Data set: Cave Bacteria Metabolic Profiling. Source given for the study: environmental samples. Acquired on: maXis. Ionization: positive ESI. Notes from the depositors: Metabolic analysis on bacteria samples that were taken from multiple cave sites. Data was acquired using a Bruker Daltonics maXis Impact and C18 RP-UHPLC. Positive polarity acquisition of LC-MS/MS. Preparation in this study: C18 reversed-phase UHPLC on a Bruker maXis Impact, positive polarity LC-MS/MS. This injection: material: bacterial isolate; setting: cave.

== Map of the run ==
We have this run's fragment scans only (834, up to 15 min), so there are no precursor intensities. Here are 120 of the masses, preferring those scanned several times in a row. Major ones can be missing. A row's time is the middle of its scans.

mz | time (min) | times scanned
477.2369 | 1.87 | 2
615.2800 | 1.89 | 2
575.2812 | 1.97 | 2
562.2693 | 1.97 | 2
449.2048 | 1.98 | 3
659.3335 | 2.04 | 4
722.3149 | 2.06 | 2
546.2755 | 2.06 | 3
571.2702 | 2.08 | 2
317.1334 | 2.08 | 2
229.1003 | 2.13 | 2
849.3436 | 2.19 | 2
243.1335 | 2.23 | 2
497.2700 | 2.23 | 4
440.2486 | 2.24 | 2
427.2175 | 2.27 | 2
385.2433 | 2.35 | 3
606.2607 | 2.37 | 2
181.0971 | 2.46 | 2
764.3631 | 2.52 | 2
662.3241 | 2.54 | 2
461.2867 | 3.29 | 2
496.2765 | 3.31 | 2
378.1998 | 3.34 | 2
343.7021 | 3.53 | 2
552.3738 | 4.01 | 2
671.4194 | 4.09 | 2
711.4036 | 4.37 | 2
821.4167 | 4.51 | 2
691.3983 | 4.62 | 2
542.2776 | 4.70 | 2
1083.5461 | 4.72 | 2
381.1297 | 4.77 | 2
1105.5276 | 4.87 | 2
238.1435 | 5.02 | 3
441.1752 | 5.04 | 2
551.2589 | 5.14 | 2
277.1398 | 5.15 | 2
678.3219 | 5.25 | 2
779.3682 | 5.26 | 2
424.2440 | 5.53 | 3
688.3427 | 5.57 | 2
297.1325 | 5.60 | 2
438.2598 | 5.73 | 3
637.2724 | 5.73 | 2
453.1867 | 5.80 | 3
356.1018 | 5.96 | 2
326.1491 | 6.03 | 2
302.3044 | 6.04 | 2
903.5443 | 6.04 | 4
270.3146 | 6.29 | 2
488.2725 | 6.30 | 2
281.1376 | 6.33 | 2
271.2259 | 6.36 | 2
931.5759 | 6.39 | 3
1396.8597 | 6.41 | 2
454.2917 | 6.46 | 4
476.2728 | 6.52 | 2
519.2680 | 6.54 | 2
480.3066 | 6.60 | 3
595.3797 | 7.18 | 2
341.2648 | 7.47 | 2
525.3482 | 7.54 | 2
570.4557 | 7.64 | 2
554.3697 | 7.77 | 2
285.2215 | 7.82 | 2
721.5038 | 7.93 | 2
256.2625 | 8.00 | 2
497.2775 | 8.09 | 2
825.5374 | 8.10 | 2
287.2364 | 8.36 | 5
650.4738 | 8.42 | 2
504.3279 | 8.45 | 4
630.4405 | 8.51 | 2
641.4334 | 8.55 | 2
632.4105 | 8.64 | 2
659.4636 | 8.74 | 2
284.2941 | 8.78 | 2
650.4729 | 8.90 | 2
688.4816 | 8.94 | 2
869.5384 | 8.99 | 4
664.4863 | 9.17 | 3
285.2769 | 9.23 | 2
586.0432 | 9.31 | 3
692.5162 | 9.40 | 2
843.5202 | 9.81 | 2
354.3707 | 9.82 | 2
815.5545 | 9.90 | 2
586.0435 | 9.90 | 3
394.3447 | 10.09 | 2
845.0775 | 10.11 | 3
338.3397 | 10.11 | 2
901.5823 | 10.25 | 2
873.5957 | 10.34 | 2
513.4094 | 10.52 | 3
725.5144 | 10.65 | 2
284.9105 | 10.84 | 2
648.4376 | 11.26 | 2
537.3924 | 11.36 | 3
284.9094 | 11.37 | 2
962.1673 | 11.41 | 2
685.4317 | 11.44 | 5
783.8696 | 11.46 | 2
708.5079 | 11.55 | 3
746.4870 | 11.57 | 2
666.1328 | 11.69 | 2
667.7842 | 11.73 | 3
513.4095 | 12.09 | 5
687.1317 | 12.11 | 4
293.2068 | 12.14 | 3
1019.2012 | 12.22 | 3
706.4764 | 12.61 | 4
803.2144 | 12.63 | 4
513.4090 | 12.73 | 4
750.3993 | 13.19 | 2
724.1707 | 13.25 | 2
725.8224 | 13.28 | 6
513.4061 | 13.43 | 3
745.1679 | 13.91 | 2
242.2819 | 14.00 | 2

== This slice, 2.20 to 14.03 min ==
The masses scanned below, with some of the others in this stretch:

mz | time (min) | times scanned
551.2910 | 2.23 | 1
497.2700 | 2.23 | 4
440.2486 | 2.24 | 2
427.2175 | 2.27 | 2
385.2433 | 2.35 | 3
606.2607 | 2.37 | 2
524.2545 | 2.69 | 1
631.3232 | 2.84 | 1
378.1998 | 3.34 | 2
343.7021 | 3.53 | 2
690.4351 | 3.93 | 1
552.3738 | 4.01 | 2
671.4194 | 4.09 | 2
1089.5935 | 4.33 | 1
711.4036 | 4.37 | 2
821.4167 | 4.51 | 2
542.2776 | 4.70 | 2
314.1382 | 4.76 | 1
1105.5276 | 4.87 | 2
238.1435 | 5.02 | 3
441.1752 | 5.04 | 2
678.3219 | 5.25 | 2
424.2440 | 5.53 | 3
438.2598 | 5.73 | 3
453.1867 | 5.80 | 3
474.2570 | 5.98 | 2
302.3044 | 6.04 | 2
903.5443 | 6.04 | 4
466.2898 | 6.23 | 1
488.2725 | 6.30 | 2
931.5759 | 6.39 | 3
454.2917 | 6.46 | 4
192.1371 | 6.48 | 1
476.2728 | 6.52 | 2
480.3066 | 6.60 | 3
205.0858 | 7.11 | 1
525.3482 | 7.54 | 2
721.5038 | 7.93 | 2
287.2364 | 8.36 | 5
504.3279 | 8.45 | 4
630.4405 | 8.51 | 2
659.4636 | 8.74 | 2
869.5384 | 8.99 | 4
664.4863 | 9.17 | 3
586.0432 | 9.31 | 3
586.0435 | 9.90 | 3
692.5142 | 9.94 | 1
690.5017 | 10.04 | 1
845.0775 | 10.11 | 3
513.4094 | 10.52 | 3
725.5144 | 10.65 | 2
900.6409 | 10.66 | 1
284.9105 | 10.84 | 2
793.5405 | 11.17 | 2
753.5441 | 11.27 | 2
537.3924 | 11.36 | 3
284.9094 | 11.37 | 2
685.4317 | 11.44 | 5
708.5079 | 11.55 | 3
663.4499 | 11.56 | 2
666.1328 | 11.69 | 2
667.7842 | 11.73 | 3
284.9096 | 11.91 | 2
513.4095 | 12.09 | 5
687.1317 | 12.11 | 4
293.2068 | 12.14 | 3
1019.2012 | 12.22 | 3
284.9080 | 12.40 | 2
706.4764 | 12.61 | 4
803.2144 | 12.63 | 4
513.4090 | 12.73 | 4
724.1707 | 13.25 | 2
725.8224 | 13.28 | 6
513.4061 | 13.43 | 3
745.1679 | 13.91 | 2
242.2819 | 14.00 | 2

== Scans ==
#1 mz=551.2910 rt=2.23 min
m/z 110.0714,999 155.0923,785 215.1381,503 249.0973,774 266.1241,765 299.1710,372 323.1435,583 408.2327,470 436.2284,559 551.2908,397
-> C24H39N8O7+; most likely C24H38N8O7 as [M+H]+. No structure assigned. Confidence 0.94.
Annotated peaks: 110.0714: C5H8N3+; 155.0923: C6H11N4O+; 551.2908: precursor
Possible structures for C24H38N8O7 [M+H]+ (probability): CCC(C)C(NC(=O)CNC(=O)C(CCC(N)=O)NC(=O)C(N)Cc1cnc[nH]1)C(=O)N1CCCC1C(=O)O (in silico), p=0.07; CC(C)CC(NC(=O)CNC(=O)C(CCC(N)=O)NC(=O)C(N)Cc1cnc[nH]1)C(=O)N1CCCC1C(=O)O (in silico), p=0.05; not listed, p=0.88

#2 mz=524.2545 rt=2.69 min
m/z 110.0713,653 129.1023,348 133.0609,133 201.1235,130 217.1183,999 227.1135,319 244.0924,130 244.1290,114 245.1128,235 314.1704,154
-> No formula scored well. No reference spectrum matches.

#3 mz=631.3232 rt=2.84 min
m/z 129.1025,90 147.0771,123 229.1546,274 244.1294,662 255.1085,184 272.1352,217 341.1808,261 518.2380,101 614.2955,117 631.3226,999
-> C26H47N8O8S+; most likely C26H46N8O8S as [M+H]+. No structure assigned. Confidence 0.92.
Annotated peaks: 129.1025: C6H13N2O+; 147.0771: C5H11N2O3+; 614.2955: C26H44N7O8S+ (NH3 lost); 631.3226: precursor

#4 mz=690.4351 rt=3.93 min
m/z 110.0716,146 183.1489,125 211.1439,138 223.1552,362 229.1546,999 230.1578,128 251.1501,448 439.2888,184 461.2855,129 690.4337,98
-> [M+H]+ of C34H56N8O7; a weak lead is CC(C)CC(N)C(=O)NC(Cc1cnc[nH]1)C(=O)NC(CC(C)C)C(=O)N1CCCC1C(=O)NC(CC(C)C)C(=O)N1CCCC1C(=O)O or something close to it. What was isolated is the M+1 isotope of that ion. Confidence 0.50.

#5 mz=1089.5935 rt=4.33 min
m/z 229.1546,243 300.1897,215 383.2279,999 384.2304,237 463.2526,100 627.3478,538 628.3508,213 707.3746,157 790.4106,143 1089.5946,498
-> C55H81N10O13+; most likely C55H80N10O13 as [M+H]+. No structure assigned. Confidence 0.91.
Possible structures for C55H80N10O13 [M+H]+ (probability): CCC(C)C(NC(=O)C1CCCN1C(=O)CNC(=O)C1CCCN1C(=O)C(Cc1ccccc1)NC(=O)C1CCCN1C(=O)C(Cc1ccc(O)cc1)NC(=O)C(NC(=O)C(CC(C)C)NC(=O)C(N)CO)C(C)C)C(=O)O, p=0.50; not listed, p=0.50

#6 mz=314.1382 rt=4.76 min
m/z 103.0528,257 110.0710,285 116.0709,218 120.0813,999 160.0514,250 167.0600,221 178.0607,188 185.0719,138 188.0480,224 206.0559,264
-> Best ion formula, uncertain: C18H20NO4+. Confidence 0.60.
Annotated peaks: 103.0528: C8H7+; 116.0709: C5H10NO2+; 120.0813: C8H10N+
Possible structures for C18H19NO4 [M+H]+ (probability): CCOC(=O)C1C2C=CC3(CN(c4cccc(C)c4)C(=O)C13)O2, p=0.14; CCOC(=O)C1C2C=CC3(CN(c4ccc(C)cc4)C(=O)C13)O2, p=0.09; CC(O)(C(=O)NC(Cc1ccccc1)C(=O)O)c1ccccc1 (in silico), p=0.04; not listed, p=0.73

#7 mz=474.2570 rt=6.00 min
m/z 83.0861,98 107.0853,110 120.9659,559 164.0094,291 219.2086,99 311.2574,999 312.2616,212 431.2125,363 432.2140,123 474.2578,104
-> C21H42NNaO7P+; most likely C21H42NO7P as [M+Na]+. No structure assigned. Confidence 0.93. Likely class: Glycerophospholipids.
Annotated peaks: 83.0861: C6H11+; 107.0853: C8H11+; 431.2125: C19H37NaO7P+ (C2H5N lost); 474.2578: precursor

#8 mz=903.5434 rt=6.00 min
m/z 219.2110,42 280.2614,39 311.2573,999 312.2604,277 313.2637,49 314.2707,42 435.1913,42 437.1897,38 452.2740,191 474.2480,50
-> Appears at about the same time as scan 7, and the two masses fit one molecule, C21H42NO7P, as [M+Na]+ there and [2M+H]+ here. That would make the ion C42H85N2O14P2+.
Annotated peaks: 219.2110: C16H27+; 311.2573: C19H35O3+; 314.2707: C18H36NO3+

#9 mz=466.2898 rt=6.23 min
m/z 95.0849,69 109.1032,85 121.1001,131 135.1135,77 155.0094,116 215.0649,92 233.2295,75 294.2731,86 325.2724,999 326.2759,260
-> The ion is C22H45NO7P+. Confidence 0.97. Likely class: Glycerophospholipids.
Annotated peaks: 95.0849: C7H11+; 121.1001: C9H13+; 155.0094: C3H8O5P+; 325.2724: C20H37O3+

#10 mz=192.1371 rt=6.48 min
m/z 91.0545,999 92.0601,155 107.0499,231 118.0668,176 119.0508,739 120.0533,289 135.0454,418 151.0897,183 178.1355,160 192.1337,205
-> C12H18NO+; most likely C12H17NO as [M+H]+. No structure assigned.

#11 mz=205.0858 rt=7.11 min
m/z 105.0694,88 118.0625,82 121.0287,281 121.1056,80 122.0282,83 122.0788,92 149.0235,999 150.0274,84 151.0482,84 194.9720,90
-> The ion is C12H13O3+. Confidence 0.94.
Annotated peaks: 105.0694: C8H9+; 121.0287: C7H5O2+ (C5H8O lost); 149.0235: C8H5O3+ (C4H8 lost)

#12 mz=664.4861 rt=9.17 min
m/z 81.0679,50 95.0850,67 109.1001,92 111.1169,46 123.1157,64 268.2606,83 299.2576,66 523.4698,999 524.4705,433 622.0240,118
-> [M+H]+ of PE 30:0, C35H70NO8P. Confidence 0.95.
Annotated peaks: 95.0850: C7H11+; 109.1001: C8H13+; 111.1169: C8H15+; 123.1157: C9H15+; 268.2606: C17H34NO+; 299.2576: C18H35O3+; 523.4698: C33H63O4+

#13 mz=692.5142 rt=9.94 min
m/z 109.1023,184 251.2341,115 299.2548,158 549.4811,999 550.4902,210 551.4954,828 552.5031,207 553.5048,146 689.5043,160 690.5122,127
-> Best ion formula, uncertain: C37H75NO8P+. This scan alone may not settle the call. Confidence 0.75.
Annotated peaks: 109.1023: C8H13+; 299.2548: C18H35O3+

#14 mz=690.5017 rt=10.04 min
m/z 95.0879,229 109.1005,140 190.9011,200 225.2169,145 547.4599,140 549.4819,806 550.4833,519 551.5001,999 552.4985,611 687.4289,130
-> Probably PE 32:1, C37H72NO8P, as [M+H]+. Confidence 0.85.
Annotated peaks: 109.1005: C8H13+; 550.4833: C34H64NO4+; 552.4985: C34H66NO4+

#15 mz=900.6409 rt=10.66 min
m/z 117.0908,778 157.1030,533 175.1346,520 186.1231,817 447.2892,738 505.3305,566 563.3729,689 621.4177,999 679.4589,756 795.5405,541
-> No formula scored well. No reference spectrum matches.

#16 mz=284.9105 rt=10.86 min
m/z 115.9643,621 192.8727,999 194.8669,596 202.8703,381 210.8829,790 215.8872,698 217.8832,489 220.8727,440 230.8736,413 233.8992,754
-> Likely inorganic or metal-containing ion. Confidence 0.80.

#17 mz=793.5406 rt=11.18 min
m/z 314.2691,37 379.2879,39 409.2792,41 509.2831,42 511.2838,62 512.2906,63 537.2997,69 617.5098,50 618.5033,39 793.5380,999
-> Best ion formula, uncertain: C43H78NaO11+. This scan alone may not settle the call. Confidence 0.73.
Annotated peaks: 379.2879: C23H39O4+; 409.2792: C20H41O8+; 511.2838: C25H44NaO9+; 537.2997: C27H46NaO9+; 617.5098: C37H70NaO5+; 793.5380: precursor

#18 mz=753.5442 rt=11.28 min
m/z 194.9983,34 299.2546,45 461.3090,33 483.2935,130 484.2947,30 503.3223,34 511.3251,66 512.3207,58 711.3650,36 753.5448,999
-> No formula scored well. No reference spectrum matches.

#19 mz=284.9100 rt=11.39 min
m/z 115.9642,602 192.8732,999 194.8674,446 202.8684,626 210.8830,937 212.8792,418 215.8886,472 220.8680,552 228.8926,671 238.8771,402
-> Likely inorganic or metal-containing ion. This scan alone may not settle the call. Confidence 0.74.

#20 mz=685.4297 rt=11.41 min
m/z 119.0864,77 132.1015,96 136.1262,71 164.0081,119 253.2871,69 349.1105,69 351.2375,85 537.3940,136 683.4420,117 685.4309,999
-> Best ion formula, uncertain: C42H63NaO4P+. This ion alone may not settle the call.

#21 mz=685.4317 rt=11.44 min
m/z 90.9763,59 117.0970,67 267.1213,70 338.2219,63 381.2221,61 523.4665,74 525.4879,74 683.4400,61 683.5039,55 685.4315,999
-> Best ion formula, uncertain: C42H63NaO4P+. This ion alone may not settle the call.

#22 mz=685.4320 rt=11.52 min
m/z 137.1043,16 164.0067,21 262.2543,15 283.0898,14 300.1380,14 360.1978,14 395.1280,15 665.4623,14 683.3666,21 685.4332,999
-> The ion is C42H63NaO4P+. This ion alone may not settle the call.

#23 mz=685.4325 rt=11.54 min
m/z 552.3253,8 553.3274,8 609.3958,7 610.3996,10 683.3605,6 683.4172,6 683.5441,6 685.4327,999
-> Best ion formula, uncertain: C42H63NaO4P+. This ion alone may not settle the call.

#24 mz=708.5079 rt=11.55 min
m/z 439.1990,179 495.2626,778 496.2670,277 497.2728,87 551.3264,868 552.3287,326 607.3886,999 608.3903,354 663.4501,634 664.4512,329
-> Precursor loses C2H7N to 663.4501. Ranked ion formulas (unconfirmed): C40H70NO9+, score 0.17. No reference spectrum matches.

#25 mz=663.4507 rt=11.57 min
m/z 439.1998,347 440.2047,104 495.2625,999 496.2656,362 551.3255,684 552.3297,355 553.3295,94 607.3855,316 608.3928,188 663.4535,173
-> Likely Tris(2,4-di-tert-butylphenyl)phosphate, CC(C)(C)c1ccc(OP(=O)(Oc2ccc(C(C)(C)C)cc2C(C)(C)C)Oc2ccc(C(C)(C)C)cc2C(C)(C)C)c(C(C)(C)C)c1 (C42H63O4P, [M+H]+). Confidence 0.81.
Annotated peaks: 439.1998: C26H32O4P+; 495.2625: C30H40O4P+; 551.3255: C34H48O4P+; 607.3855: C38H56O4P+ (C4H8 lost); 663.4535: precursor
Possible structures for C42H63O4P [M+H]+ (probability): Tris(2,4-di-tert-butylphenyl)phosphate, CC(C)(C)c1ccc(OP(=O)(Oc2ccc(C(C)(C)C)cc2C(C)(C)C)Oc2ccc(C(C)(C)C)cc2C(C)(C)C)c(C(C)(C)C)c1, p=0.81; not listed, p=0.19

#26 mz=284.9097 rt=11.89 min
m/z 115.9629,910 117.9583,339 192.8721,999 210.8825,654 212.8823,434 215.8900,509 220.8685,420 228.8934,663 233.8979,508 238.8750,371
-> Likely inorganic or metal-containing ion. Confidence 0.80.

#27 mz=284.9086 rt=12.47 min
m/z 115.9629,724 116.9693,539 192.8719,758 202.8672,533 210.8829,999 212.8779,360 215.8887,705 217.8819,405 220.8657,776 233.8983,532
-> Likely inorganic or metal-containing ion. This scan alone may not settle the call. Confidence 0.73.

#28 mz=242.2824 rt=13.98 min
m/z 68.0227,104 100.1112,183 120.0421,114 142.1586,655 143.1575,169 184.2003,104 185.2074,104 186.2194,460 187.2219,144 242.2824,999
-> Tentatively Tetrabutylammonium, CCCC[N+](CCCC)(CCCC)CCCC (C16H36N, [M]+).

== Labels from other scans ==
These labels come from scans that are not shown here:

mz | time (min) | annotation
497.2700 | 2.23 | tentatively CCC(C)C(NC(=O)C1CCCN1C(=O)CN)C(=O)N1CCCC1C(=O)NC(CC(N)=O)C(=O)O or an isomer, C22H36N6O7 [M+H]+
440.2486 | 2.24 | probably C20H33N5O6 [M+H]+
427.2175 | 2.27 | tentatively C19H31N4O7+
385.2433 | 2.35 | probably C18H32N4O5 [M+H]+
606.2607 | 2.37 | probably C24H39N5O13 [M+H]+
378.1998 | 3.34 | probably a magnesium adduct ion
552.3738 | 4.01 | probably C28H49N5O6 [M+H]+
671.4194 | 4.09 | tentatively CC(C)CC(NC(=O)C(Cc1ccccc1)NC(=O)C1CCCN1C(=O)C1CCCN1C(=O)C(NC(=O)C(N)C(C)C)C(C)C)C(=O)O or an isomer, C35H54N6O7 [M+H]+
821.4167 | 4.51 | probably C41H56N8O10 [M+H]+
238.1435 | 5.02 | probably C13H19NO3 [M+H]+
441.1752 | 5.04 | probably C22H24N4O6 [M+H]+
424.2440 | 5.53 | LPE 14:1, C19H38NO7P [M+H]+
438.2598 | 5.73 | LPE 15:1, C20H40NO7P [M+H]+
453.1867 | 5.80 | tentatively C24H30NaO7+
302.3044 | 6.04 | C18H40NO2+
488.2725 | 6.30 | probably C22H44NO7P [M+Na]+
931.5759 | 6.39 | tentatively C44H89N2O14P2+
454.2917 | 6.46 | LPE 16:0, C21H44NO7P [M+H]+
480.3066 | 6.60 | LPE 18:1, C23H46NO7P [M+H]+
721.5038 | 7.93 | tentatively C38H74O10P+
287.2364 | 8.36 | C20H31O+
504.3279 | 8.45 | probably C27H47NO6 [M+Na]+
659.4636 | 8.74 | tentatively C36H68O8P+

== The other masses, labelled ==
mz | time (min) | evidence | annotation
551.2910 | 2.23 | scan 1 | probably C24H38N8O7 [M+H]+
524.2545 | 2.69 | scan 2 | unknown
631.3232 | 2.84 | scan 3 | probably C26H46N8O8S [M+H]+
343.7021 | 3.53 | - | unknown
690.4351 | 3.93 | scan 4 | perhaps an isotope peak of C34H57N8O7+
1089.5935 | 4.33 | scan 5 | probably C55H80N10O13 [M+H]+
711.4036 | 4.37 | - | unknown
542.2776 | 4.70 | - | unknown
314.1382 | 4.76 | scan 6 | tentatively C18H20NO4+
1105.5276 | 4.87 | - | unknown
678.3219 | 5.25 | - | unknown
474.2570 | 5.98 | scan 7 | probably C21H42NO7P [M+Na]+
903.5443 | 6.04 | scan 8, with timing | probably [2M+H]+ of the molecule that gives 474.2570 (C21H42NO7P)
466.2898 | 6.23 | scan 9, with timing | probably [M+H]+ of the molecule that gives 488.2725 (C22H44NO7P)
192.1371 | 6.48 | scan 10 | probably C12H17NO [M+H]+
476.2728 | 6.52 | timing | probably [M+Na]+ of the molecule that gives 454.2917 (LPE 16:0)
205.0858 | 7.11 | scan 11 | C12H13O3+
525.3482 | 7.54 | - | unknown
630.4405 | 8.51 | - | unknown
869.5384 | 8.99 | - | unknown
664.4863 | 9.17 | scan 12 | PE 30:0, C35H70NO8P [M+H]+
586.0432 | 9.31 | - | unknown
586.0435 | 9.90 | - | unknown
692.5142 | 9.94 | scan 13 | tentatively C37H75NO8P+
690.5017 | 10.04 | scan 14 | likely PE 32:1, C37H72NO8P [M+H]+
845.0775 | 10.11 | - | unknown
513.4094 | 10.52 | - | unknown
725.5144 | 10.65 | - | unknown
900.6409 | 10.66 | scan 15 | unknown
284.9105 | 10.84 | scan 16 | probably an inorganic or metal-containing ion
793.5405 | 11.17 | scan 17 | tentatively C43H78NaO11+
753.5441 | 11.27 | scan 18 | unknown
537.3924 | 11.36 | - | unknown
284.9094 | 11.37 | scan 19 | probably an inorganic or metal-containing ion
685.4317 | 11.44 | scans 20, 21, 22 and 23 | tentatively C42H63NaO4P+
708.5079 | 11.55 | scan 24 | unknown
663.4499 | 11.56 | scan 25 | likely Tris(2,4-di-tert-butylphenyl)phosphate, C42H63O4P [M+H]+, usually a lab contaminant
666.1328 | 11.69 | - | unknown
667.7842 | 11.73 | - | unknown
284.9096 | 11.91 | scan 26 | probably an inorganic or metal-containing ion
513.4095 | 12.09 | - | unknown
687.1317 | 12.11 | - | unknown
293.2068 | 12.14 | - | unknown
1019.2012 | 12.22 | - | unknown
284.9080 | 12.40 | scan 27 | probably an inorganic or metal-containing ion
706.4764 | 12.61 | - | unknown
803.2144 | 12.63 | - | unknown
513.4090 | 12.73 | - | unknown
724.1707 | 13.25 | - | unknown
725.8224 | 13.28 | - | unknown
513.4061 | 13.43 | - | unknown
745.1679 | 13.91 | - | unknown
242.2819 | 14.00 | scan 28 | tentatively Tetrabutylammonium, C16H36N [M]+, usually a lab contaminant

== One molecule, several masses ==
- At 5.98 min, 2 masses probably come from one molecule, C21H42NO7P: 474.2570 [M+Na]+ and 903.5443 [2M+H]+.
- At 6.30 min, 2 masses probably come from one molecule, C22H44NO7P: 488.2725 [M+Na]+ and 466.2898 [M+H]+.
- At 6.46 min, 2 masses probably come from one molecule, LPE 16:0 (C21H44NO7P): 454.2917 [M+H]+ and 476.2728 [M+Na]+.